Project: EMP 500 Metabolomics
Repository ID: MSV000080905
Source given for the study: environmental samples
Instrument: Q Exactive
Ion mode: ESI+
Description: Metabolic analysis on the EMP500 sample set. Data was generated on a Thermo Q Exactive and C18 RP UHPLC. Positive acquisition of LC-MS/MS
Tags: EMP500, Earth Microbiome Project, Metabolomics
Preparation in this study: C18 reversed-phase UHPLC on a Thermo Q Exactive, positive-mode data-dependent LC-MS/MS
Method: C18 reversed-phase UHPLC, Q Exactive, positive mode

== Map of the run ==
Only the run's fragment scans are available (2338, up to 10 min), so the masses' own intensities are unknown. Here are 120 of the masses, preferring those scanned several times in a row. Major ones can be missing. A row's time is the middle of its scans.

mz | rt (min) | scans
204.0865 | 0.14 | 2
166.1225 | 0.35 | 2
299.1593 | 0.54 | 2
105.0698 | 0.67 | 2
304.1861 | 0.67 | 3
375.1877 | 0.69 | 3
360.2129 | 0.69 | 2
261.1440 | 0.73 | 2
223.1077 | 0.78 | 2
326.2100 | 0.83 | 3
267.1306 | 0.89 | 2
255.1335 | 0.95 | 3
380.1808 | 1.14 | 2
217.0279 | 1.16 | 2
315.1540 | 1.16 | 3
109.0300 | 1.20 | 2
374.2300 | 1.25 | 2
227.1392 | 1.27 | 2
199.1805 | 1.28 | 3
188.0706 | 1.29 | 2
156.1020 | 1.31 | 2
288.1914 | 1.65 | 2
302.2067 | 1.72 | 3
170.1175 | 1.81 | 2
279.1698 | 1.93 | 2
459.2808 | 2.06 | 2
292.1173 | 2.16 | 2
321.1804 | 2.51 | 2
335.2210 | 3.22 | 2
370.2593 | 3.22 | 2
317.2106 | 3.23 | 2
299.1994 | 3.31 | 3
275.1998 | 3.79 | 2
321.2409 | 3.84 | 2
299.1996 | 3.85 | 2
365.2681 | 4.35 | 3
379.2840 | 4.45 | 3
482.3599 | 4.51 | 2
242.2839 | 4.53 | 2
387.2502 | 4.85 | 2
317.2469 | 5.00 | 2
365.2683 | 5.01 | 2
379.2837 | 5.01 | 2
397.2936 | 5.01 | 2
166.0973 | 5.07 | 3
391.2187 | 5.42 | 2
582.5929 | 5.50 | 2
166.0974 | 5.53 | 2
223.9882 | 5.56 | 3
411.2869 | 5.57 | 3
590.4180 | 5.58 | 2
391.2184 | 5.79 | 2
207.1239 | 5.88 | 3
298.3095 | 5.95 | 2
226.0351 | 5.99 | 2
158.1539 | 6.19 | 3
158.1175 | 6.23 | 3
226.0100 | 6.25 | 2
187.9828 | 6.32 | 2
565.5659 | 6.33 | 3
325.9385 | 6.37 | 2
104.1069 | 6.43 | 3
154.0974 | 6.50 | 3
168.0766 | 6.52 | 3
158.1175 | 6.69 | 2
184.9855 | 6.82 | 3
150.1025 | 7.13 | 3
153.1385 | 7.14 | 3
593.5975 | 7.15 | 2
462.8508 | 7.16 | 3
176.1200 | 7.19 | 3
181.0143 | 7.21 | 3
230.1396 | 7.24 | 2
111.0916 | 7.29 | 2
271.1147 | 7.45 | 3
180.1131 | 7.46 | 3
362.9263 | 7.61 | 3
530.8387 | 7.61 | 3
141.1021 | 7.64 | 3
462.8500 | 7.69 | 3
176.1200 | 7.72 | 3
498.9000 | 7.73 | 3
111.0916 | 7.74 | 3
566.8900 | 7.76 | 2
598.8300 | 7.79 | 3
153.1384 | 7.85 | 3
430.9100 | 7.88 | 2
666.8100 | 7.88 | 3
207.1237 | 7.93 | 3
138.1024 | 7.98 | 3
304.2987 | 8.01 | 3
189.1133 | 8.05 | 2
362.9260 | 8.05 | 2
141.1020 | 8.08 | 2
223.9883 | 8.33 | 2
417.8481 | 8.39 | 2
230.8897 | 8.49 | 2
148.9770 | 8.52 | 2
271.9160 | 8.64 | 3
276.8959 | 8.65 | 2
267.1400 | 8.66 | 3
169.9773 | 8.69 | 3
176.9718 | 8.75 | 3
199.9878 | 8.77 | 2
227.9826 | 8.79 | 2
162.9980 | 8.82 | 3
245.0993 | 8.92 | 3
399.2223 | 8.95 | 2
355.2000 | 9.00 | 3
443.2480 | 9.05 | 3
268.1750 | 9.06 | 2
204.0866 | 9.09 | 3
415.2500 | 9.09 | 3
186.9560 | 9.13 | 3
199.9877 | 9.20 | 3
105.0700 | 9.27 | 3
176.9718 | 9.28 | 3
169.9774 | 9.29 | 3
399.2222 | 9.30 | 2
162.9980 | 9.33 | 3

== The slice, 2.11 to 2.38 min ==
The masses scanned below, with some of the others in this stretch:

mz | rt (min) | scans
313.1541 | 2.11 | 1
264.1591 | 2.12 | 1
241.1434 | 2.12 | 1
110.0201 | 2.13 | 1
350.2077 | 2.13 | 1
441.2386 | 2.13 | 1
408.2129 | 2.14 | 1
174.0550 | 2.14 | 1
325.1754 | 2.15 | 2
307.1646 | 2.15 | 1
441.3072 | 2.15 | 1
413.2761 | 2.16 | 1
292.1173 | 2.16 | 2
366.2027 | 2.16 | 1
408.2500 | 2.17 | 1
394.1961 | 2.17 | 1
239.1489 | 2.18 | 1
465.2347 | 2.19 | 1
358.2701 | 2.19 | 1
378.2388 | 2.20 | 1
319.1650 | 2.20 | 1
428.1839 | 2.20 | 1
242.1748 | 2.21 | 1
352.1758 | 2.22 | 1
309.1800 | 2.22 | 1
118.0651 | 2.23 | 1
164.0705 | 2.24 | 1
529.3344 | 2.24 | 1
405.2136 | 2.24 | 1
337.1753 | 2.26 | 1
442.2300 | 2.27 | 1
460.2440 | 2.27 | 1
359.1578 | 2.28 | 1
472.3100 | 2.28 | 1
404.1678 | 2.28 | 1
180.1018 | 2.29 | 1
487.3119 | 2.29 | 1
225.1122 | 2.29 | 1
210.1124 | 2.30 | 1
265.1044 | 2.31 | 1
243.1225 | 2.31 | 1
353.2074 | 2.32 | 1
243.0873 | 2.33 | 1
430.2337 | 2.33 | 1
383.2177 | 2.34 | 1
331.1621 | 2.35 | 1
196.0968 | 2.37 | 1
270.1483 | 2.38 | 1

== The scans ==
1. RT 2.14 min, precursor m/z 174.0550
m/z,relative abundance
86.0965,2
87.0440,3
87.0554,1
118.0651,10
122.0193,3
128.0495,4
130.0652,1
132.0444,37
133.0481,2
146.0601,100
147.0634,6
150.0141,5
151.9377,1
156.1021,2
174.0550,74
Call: Composition C10H8NO2+; not identified further. Estimated probability 1.00.
Peak assignments: 118.0651 C8H8N+ (C2O2 lost); 128.0495 C9H6N+ (CH2O2 lost); 132.0444 C8H6NO+ (C2H2O lost); 146.0601 C9H8NO+ (CO lost); 174.0550 precursor

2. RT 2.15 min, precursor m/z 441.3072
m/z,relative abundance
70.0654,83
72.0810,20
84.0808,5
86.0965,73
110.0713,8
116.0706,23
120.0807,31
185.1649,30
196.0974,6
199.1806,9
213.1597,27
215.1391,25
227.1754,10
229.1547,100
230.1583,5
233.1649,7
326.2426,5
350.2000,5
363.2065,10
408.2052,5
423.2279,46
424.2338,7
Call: Ion C22H41N4O5+, likely [M+H]+ of C22H40N4O5; structure open. Estimated probability 0.96.
Peak assignments: 70.0654 C4H8N+; 72.0810 C4H10N+; 84.0808 C5H10N+; 86.0965 C5H12N+; 110.0713 C5H8N3+; 116.0706 C5H10NO2+; 120.0807 C8H10N+; 185.1649 C10H21N2O+; 196.0974 C10H14NO3+; 199.1806 C11H23N2O+; 213.1597 C11H21N2O2+; 215.1391 C10H19N2O3+; 227.1754 C12H23N2O2+; 229.1547 C11H21N2O3+; 233.1649 C14H21N2O+; 326.2426 C17H32N3O3+

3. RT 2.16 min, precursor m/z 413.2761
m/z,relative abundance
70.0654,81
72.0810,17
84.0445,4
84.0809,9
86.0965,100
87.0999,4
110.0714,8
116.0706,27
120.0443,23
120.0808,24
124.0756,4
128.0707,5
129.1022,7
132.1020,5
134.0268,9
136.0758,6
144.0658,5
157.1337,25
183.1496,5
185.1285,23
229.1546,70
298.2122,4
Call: Ion C20H37N4O5+, likely [M+H]+ of C20H36N4O5; structure open. Estimated probability 0.97.
Peak assignments: 70.0654 C4H8N+; 72.0810 C4H10N+; 84.0445 C4H6NO+; 84.0809 C5H10N+; 86.0965 C5H12N+; 110.0714 C5H8N3+; 116.0706 C5H10NO2+; 120.0443 C7H6NO+; 120.0808 C8H10N+; 128.0707 C6H10NO2+; 129.1022 C6H13N2O+; 132.1020 C6H14NO2+; 136.0758 C8H10NO+; 144.0658 C6H10NO3+; 157.1337 C8H17N2O+; 183.1496 C10H19N2O+; 185.1285 C9H17N2O2+; 229.1546 C11H21N2O3+; 298.2122 C15H28N3O3+

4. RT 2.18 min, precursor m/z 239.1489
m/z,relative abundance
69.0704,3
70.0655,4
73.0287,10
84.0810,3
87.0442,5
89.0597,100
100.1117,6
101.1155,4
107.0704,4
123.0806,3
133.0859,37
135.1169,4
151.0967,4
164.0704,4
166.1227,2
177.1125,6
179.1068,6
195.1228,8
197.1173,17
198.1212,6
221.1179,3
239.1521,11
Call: Composition C10H23O6+; not identified further. Estimated probability 1.00. Class: Organooxygen compounds. Possibly formed in the source.
Peak assignments: 73.0287 C3H5O2+; 87.0442 C4H7O2+; 89.0597 C4H9O2+; 133.0859 C6H13O3+; 177.1125 C8H17O4+ (C2H6O2 lost); 195.1228 C8H19O5+ (C2H4O lost)

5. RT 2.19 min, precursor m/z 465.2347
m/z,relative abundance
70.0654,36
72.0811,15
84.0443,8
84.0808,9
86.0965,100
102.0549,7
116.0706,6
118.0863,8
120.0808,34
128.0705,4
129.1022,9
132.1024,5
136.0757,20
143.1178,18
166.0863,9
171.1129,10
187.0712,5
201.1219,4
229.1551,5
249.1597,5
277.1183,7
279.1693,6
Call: Ion C22H33N4O7+, likely [M+H]+ of C22H32N4O7; structure open. Estimated probability 0.96. Class: Polypeptides.
Peak assignments: 70.0654 C4H8N+; 72.0811 C4H10N+; 84.0443 C4H6NO+; 84.0808 C5H10N+; 86.0965 C5H12N+; 102.0549 C4H8NO2+; 116.0706 C5H10NO2+; 118.0863 C5H12NO2+; 120.0808 C8H10N+; 128.0705 C6H10NO2+; 129.1022 C6H13N2O+; 132.1024 C6H14NO2+; 136.0757 C8H10NO+; 143.1178 C7H15N2O+; 166.0863 C9H12NO2+; 171.1129 C8H15N2O2+; 187.0712 C7H11N2O4+; 229.1551 C11H21N2O3+; 249.1597 C14H21N2O2+; 277.1183 C14H17N2O4+; 279.1693 C15H23N2O3+

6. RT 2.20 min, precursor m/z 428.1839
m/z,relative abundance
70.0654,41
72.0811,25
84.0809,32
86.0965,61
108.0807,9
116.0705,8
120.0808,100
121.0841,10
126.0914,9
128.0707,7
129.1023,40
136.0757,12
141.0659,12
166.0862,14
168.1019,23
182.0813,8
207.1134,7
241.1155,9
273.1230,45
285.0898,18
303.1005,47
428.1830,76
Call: Ion formula probably C19H30N3O6S+. Another ion of the same compound would help confirm this. Estimated probability 0.57.
Peak assignments: 70.0654 C4H8N+; 72.0811 C4H10N+; 84.0809 C5H10N+; 86.0965 C5H12N+; 108.0807 C7H10N+; 116.0705 C5H10NO2+; 120.0808 C8H10N+; 126.0914 C7H12NO+; 128.0707 C6H10NO2+; 129.1023 C6H13N2O+; 136.0757 C8H10NO+; 141.0659 C6H9N2O2+; 166.0862 C9H12NO2+; 168.1019 C9H14NO2+; 182.0813 C9H12NO3+; 207.1134 C11H15N2O2+; 273.1230 C15H17N2O3+; 285.0898 C12H17N2O4S+; 303.1005 C12H19N2O5S+; 428.1830 precursor

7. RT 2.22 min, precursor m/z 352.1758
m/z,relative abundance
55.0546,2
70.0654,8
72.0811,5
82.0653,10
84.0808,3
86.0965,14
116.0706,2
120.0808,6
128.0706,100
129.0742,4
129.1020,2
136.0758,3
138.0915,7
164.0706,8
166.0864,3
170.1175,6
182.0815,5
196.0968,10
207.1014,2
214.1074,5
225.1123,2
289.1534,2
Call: Ion formula probably C18H26NO6+. A better scan would help confirm this. Estimated probability 0.64.
Peak assignments: 70.0654 C4H8N+; 72.0811 C4H10N+; 82.0653 C5H8N+; 86.0965 C5H12N+; 120.0808 C8H10N+; 128.0706 C6H10NO2+; 138.0915 C8H12NO+; 164.0706 C9H10NO2+; 170.1175 C9H16NO2+; 182.0815 C9H12NO3+; 196.0968 C10H14NO3+; 214.1074 C10H16NO4+

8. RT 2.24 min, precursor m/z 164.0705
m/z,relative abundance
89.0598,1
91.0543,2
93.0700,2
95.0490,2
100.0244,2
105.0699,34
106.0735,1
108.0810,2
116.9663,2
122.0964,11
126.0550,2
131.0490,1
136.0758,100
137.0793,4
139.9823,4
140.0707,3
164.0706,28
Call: Composition C9H10NO2+; not identified further. Estimated probability 1.00.
Peak assignments: 105.0699 C8H9+ (CHNO2 lost); 136.0758 C8H10NO+ (CO lost); 164.0706 precursor

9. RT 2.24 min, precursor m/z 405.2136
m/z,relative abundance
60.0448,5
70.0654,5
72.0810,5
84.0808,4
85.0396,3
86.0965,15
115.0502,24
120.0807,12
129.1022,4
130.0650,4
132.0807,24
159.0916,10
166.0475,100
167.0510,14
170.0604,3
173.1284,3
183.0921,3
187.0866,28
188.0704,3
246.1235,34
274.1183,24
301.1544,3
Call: Ion C20H29N4O5+, likely [M+H]+ of C20H28N4O5; structure open. Estimated probability 0.95.
Candidates for C20H28N4O5 [M+H]+, with the chance of each: CCC(C)C(NC(=O)C(Cc1c[nH]c2ccccc12)NC(=O)C(N)CO)C(=O)O: 22%; CC(C)CC(NC(=O)C(Cc1c[nH]c2ccccc12)NC(=O)C(N)CO)C(=O)O: 9%; not listed: 69%
Peak assignments: 60.0448 C2H6NO+; 70.0654 C4H8N+; 72.0810 C4H10N+; 86.0965 C5H12N+; 115.0502 C4H7N2O2+; 120.0807 C8H10N+; 132.0807 C9H10N+; 159.0916 C10H11N2+; 166.0475 C6H6N4O2+•; 187.0866 C11H11N2O+; 246.1235 C13H16N3O2+; 274.1183 C14H16N3O3+

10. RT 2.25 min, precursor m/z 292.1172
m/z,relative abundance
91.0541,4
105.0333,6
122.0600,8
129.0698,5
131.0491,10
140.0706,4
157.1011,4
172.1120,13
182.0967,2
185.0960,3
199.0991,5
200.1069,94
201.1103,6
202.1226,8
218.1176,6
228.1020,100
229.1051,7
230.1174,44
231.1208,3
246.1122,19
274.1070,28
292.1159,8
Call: Ion C15H18NO5+, likely [M+H]+ of C15H17NO5; structure open. Estimated probability 0.95.
Peak assignments: 105.0333 C7H5O+; 122.0600 C7H8NO+; 129.0698 C10H9+; 131.0491 C9H7O+; 140.0706 C7H10NO2+; 172.1120 C12H14N+; 200.1069 C13H14NO+ (C2H4O4 lost); 202.1226 C13H16NO+ (C2H2O4 lost); 218.1176 C13H16NO2+ (C2H2O3 lost); 228.1020 C14H14NO2+ (CH2O2 + H2O lost); 230.1174 C14H16NO2+ (CH2O3 lost); 246.1122 C14H16NO3+ (CH2O2 lost); 274.1070 C15H16NO4+ (H2O lost); 292.1159 precursor

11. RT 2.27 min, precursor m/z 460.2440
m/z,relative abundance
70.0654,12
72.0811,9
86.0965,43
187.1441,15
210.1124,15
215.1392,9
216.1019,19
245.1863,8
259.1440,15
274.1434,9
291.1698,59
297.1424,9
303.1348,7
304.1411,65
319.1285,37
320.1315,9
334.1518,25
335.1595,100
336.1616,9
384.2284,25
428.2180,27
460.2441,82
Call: Ion formula probably C24H34N3O6+. Estimated probability 0.53.
Peak assignments: 70.0654 C4H8N+; 72.0811 C4H10N+; 86.0965 C5H12N+; 187.1441 C9H19N2O2+; 210.1124 C11H16NO3+; 215.1392 C10H19N2O3+; 216.1019 C13H14NO2+; 245.1863 C12H25N2O3+; 259.1440 C15H19N2O2+; 274.1434 C16H20NO3+; 291.1698 C16H23N2O3+; 303.1348 C16H19N2O4+; 304.1411 C16H20N2O4+•; 319.1285 C16H19N2O5+; 334.1518 C17H22N2O5+•; 335.1595 C17H23N2O5+; 384.2284 C22H30N3O3+ (C2H4O3 lost); 428.2180 C23H30N3O5+ (CH4O lost); 460.2441 precursor

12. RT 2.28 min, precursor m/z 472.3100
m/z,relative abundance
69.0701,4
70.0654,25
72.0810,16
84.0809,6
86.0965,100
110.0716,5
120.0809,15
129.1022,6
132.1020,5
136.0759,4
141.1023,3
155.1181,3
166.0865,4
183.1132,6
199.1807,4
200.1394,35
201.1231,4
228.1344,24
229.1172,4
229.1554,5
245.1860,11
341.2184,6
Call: Ion C22H42N5O6+, likely [M+H]+ of C22H41N5O6; structure open. Estimated probability 0.97.
Peak assignments: 70.0654 C4H8N+; 72.0810 C4H10N+; 84.0809 C5H10N+; 86.0965 C5H12N+; 110.0716 C5H8N3+; 120.0809 C8H10N+; 129.1022 C6H13N2O+; 132.1020 C6H14NO2+; 166.0865 C9H12NO2+; 183.1132 C9H15N2O2+; 199.1807 C11H23N2O+; 200.1394 C9H18N3O2+; 201.1231 C9H17N2O3+; 228.1344 C10H18N3O3+; 229.1554 C11H21N2O3+; 245.1860 C12H25N2O3+; 341.2184 C16H29N4O4+

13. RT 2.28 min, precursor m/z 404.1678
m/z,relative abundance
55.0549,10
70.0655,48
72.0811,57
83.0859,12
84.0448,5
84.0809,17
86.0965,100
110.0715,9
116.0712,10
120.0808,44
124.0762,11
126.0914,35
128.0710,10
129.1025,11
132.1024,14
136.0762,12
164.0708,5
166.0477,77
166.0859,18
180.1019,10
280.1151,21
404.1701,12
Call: Ion formula probably C19H27NNaO7+. Another ion of the same compound would help confirm this. Estimated probability 0.75.
Peak assignments: 55.0549 C4H7+; 70.0655 C4H8N+; 72.0811 C4H10N+; 83.0859 C6H11+; 84.0448 C4H6NO+; 84.0809 C5H10N+; 86.0965 C5H12N+; 116.0712 C5H10NO2+; 120.0808 C8H10N+; 124.0762 C7H10NO+; 126.0914 C7H12NO+; 128.0710 C6H10NO2+; 132.1024 C6H14NO2+; 136.0762 C8H10NO+; 164.0708 C9H10NO2+; 166.0477 C6H9NNaO3+; 166.0859 C9H12NO2+; 180.1019 C10H14NO2+; 280.1151 C12H19NNaO5+; 404.1701 precursor

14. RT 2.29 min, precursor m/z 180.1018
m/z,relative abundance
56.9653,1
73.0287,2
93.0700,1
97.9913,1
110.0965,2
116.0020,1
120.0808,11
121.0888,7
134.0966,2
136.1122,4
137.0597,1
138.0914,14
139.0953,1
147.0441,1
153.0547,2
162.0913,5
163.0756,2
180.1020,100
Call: Composition C10H14NO2+; not identified further. Estimated probability 0.99.
Peak assignments: 73.0287 C3H5O2+; 93.0700 C7H9+ (C3H5NO2 lost); 110.0965 C7H12N+ (C3H2O2 lost); 120.0808 C8H10N+ (C2H4O2 lost); 121.0888 C8H11N+•; 134.0966 C9H12N+ (CH2O2 lost); 136.1122 C9H14N+ (CO2 lost); 137.0597 C8H9O2+ (C2H5N lost); 138.0914 C8H12NO+ (C2H2O lost); 162.0913 C10H12NO+ (H2O lost); 163.0756 C10H11O2+ (NH3 lost); 180.1020 precursor

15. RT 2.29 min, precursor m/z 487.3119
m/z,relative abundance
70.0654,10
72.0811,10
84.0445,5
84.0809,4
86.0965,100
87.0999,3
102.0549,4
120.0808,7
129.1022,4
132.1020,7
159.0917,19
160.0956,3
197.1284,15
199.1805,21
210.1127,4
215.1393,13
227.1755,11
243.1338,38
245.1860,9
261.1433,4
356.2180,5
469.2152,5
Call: Ion C23H43N4O7+, likely [M+H]+ of C23H42N4O7; structure open. Estimated probability 0.93.
Peak assignments: 70.0654 C4H8N+; 72.0811 C4H10N+; 84.0445 C4H6NO+; 86.0965 C5H12N+; 102.0549 C4H8NO2+; 120.0808 C8H10N+; 129.1022 C6H13N2O+; 132.1020 C6H14NO2+; 159.0917 C10H11N2+; 197.1284 C10H17N2O2+; 199.1805 C11H23N2O+; 215.1393 C10H19N2O3+; 227.1755 C12H23N2O2+; 243.1338 C11H19N2O4+; 245.1860 C12H25N2O3+; 261.1433 C11H21N2O5+; 356.2180 C17H30N3O5+

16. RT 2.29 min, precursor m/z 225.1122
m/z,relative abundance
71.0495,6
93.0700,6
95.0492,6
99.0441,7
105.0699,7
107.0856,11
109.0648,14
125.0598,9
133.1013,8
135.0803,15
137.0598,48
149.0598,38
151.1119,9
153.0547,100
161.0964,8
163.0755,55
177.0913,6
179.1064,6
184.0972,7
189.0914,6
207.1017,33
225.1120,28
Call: Composition C12H17O4+; not identified further. Estimated probability 1.00.
Peak assignments: 71.0495 C4H7O+; 93.0700 C7H9+; 95.0492 C6H7O+; 99.0441 C5H7O2+; 105.0699 C8H9+; 107.0856 C8H11+; 109.0648 C7H9O+; 125.0598 C7H9O2+; 133.1013 C10H13+ (C2H4O4 lost); 135.0803 C9H11O+ (C3H6O3 lost); 137.0598 C8H9O2+ (C4H8O2 lost); 149.0598 C9H9O2+ (C3H8O2 lost); 151.1119 C10H15O+ (C2H2O3 lost); 153.0547 C8H9O3+ (C4H8O lost); 161.0964 C11H13O+ (CH2O2 + H2O lost); 163.0755 C10H11O2+ (C2H6O2 lost); 177.0913 C11H13O2+ (CH4O2 lost); 179.1064 C11H15O2+ (CH2O2 lost); 189.0914 C12H13O2+ (2 H2O lost); 207.1017 C12H15O3+ (H2O lost); 225.1120 precursor

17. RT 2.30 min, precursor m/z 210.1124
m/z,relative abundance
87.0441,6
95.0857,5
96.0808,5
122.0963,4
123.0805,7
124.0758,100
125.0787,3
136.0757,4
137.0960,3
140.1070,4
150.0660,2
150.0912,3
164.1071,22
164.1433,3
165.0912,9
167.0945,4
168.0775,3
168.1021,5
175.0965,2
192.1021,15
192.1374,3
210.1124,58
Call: Ion C11H16NO3+, likely [M+H]+ of C11H15NO3; structure open. Estimated probability 0.78.
Peak assignments: 87.0441 C4H7O2+; 95.0857 C7H11+; 96.0808 C6H10N+; 123.0805 C8H11O+ (C3H5NO2 lost); 124.0758 C7H10NO+ (C4H6O2 lost); 136.0757 C8H10NO+ (C3H6O2 lost); 140.1070 C8H14NO+ (C3H2O2 lost); 164.1071 C10H14NO+ (CH2O2 lost); 165.0912 C10H13O2+ (CH3NO lost); 168.1021 C9H14NO2+ (C2H2O lost); 192.1021 C11H14NO2+ (H2O lost); 210.1124 precursor

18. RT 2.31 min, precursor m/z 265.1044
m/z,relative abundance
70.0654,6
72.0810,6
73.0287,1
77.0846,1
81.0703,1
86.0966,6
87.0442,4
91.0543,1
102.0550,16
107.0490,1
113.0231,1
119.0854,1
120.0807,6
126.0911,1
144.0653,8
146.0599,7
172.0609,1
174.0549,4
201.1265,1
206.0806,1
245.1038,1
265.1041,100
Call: Small ions: 144.0653 C6H10NO3+, 120.0807 C8H10N+, 119.0854 C9H11+, 113.0231 C5H5O3+, 107.0490 C7H7O+, 102.0550 C4H8NO2+, 91.0543 C7H7+, 87.0442 C4H7O2+, 86.0966 C5H12N+, 81.0703 C6H9+, 73.0287 C3H5O2+, 72.0810 C4H10N+, 70.0654 C4H8N+.

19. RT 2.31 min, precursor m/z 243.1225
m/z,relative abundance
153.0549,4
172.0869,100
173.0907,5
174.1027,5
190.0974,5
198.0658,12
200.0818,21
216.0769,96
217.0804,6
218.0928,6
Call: Composition C12H19O5+; not identified further. A better scan would help confirm this.

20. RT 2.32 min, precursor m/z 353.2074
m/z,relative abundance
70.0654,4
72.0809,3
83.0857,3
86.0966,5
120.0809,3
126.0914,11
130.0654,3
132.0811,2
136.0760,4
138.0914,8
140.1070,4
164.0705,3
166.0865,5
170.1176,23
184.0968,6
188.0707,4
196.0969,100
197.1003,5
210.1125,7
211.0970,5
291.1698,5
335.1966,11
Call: Ion C18H29N2O5+, likely [M+H]+ of C18H28N2O5; structure open. Estimated probability 0.77.
Peak assignments: 70.0654 C4H8N+; 86.0966 C5H12N+; 126.0914 C7H12NO+; 138.0914 C8H12NO+; 166.0865 C9H12NO2+; 170.1176 C9H16NO2+; 184.0968 C9H14NO3+; 196.0969 C10H14NO3+; 210.1125 C11H16NO3+; 211.0970 C11H15O4+; 291.1698 C16H23N2O3+ (C2H6O2 lost); 335.1966 C18H27N2O4+ (H2O lost)

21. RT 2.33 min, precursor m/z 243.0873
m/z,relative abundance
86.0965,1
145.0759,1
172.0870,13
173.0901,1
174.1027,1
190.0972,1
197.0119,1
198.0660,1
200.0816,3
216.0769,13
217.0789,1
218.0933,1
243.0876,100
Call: Level 2: lumichrome | C12H10N4O2 | [M+H]+ | Cc1cc2nc3nc(O)nc(O)c3nc2cc1C.
Peak assignments: 145.0759 C9H9N2+ (C3H2N2O2 lost); 172.0870 C10H10N3+ (C2HNO2 lost); 198.0660 C11H8N3O+ (CH3NO lost); 200.0816 C11H10N3O+ (HNCO lost); 216.0769 C11H10N3O2+ (HCN lost); 243.0876 precursor

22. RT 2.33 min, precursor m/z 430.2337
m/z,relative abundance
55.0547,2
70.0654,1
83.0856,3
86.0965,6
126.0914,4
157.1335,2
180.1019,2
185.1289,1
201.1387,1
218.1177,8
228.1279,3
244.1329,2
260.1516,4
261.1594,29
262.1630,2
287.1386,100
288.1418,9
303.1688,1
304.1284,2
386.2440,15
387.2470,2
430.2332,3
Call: Ion formula probably C23H32N3O5+. Estimated probability 0.62.
Peak assignments: 86.0965 C5H12N+; 218.1177 C13H16NO2+; 261.1594 C15H21N2O2+; 287.1386 C16H19N2O3+; 386.2440 C22H32N3O3+ (CO2 lost); 430.2332 precursor

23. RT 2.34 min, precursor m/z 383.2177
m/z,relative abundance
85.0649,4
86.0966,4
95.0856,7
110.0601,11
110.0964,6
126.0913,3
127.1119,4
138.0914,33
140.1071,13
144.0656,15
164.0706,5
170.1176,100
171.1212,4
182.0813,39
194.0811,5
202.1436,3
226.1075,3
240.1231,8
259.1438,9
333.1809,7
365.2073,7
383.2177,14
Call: Ion C19H31N2O6+, likely [M+H]+ of C19H30N2O6; structure open. Estimated probability 0.75.
Peak assignments: 85.0649 C5H9O+; 95.0856 C7H11+; 110.0601 C6H8NO+; 110.0964 C7H12N+; 138.0914 C8H12NO+; 140.1071 C8H14NO+; 144.0656 C6H10NO3+; 164.0706 C9H10NO2+; 170.1176 C9H16NO2+; 182.0813 C9H12NO3+; 194.0811 C10H12NO3+; 240.1231 C12H18NO4+; 333.1809 C18H25N2O4+; 365.2073 C19H29N2O5+ (H2O lost); 383.2177 precursor

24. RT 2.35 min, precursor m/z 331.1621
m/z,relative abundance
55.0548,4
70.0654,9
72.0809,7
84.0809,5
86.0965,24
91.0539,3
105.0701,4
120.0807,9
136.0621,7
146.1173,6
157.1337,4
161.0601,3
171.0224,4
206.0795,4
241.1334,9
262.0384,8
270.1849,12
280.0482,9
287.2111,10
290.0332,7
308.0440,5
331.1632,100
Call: Ion formula probably C16H24N2NaO4+. Estimated probability 0.66.
Candidates for C16H24N2O4 [M+Na]+, with the chance of each: Bestatin, CC(C)CC(NC(=O)C(O)C(N)Cc1ccccc1)C(=O)O: 17%; not listed: 83%
Peak assignments: 55.0548 C4H7+; 70.0654 C4H8N+; 72.0809 C4H10N+; 84.0809 C5H10N+; 86.0965 C5H12N+; 91.0539 C7H7+; 105.0701 C8H9+; 120.0807 C8H10N+; 136.0621 C7H8N2O+•; 146.1173 C7H16NO2+; 157.1337 C8H17N2O+; 161.0601 C10H9O2+; 206.0795 C9H13NNaO3+; 241.1334 C15H17N2O+; 331.1632 precursor

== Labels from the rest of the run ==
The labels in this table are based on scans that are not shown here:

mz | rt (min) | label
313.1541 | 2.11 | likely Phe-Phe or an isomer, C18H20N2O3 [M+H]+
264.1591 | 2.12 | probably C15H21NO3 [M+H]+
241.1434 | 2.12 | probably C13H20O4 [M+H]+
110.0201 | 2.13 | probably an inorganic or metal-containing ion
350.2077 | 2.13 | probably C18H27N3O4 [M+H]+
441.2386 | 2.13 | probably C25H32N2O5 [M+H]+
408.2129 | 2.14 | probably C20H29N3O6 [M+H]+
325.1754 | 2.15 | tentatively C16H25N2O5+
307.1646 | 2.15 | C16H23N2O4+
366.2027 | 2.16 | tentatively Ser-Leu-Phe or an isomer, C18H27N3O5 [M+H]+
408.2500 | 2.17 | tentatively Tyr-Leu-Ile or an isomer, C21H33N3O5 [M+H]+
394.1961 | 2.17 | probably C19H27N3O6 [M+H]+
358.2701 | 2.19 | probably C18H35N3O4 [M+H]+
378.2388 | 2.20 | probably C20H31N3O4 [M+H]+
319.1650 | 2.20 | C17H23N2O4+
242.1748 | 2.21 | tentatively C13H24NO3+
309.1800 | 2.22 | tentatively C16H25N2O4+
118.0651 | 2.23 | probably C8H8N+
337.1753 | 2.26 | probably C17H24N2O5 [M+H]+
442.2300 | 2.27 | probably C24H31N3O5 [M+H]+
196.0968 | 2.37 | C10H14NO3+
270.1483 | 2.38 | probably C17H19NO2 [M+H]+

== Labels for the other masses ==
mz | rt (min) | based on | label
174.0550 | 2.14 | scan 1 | C10H8NO2+
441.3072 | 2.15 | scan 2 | probably C22H40N4O5 [M+H]+
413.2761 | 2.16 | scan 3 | probably C20H36N4O5 [M+H]+
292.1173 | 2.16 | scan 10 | probably C15H17NO5 [M+H]+
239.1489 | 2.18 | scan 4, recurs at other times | C10H23O6+ (perhaps background, or a peak's tail)
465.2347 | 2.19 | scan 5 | probably C22H32N4O7 [M+H]+
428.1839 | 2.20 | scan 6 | tentatively C19H30N3O6S+
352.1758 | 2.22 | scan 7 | tentatively C18H26NO6+
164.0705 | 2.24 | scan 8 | C9H10NO2+
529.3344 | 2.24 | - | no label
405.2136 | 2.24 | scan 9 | probably C20H28N4O5 [M+H]+
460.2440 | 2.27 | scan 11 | tentatively C24H34N3O6+
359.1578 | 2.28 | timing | probably [M+Na]+ of the molecule that gives 337.1753 (C17H24N2O5)
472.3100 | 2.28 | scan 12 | probably C22H41N5O6 [M+H]+
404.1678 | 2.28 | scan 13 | tentatively C19H27NNaO7+
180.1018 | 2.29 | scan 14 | C10H14NO2+
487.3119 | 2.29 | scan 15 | probably C23H42N4O7 [M+H]+
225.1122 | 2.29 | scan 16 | C12H17O4+
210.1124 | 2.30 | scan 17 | probably C11H15NO3 [M+H]+
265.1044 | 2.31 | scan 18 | no label
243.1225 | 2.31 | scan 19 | probably C12H19O5+
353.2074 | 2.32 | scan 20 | probably C18H28N2O5 [M+H]+
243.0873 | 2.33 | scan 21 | putatively lumichrome, C12H10N4O2 [M+H]+
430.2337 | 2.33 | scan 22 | tentatively C23H32N3O5+
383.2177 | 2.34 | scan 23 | probably C19H30N2O6 [M+H]+
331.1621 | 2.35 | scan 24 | tentatively C16H24N2NaO4+

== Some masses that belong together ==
- At 2.26 min, 2 masses probably come from one molecule, C17H24N2O5: 337.1753 [M+H]+ and 359.1578 [M+Na]+.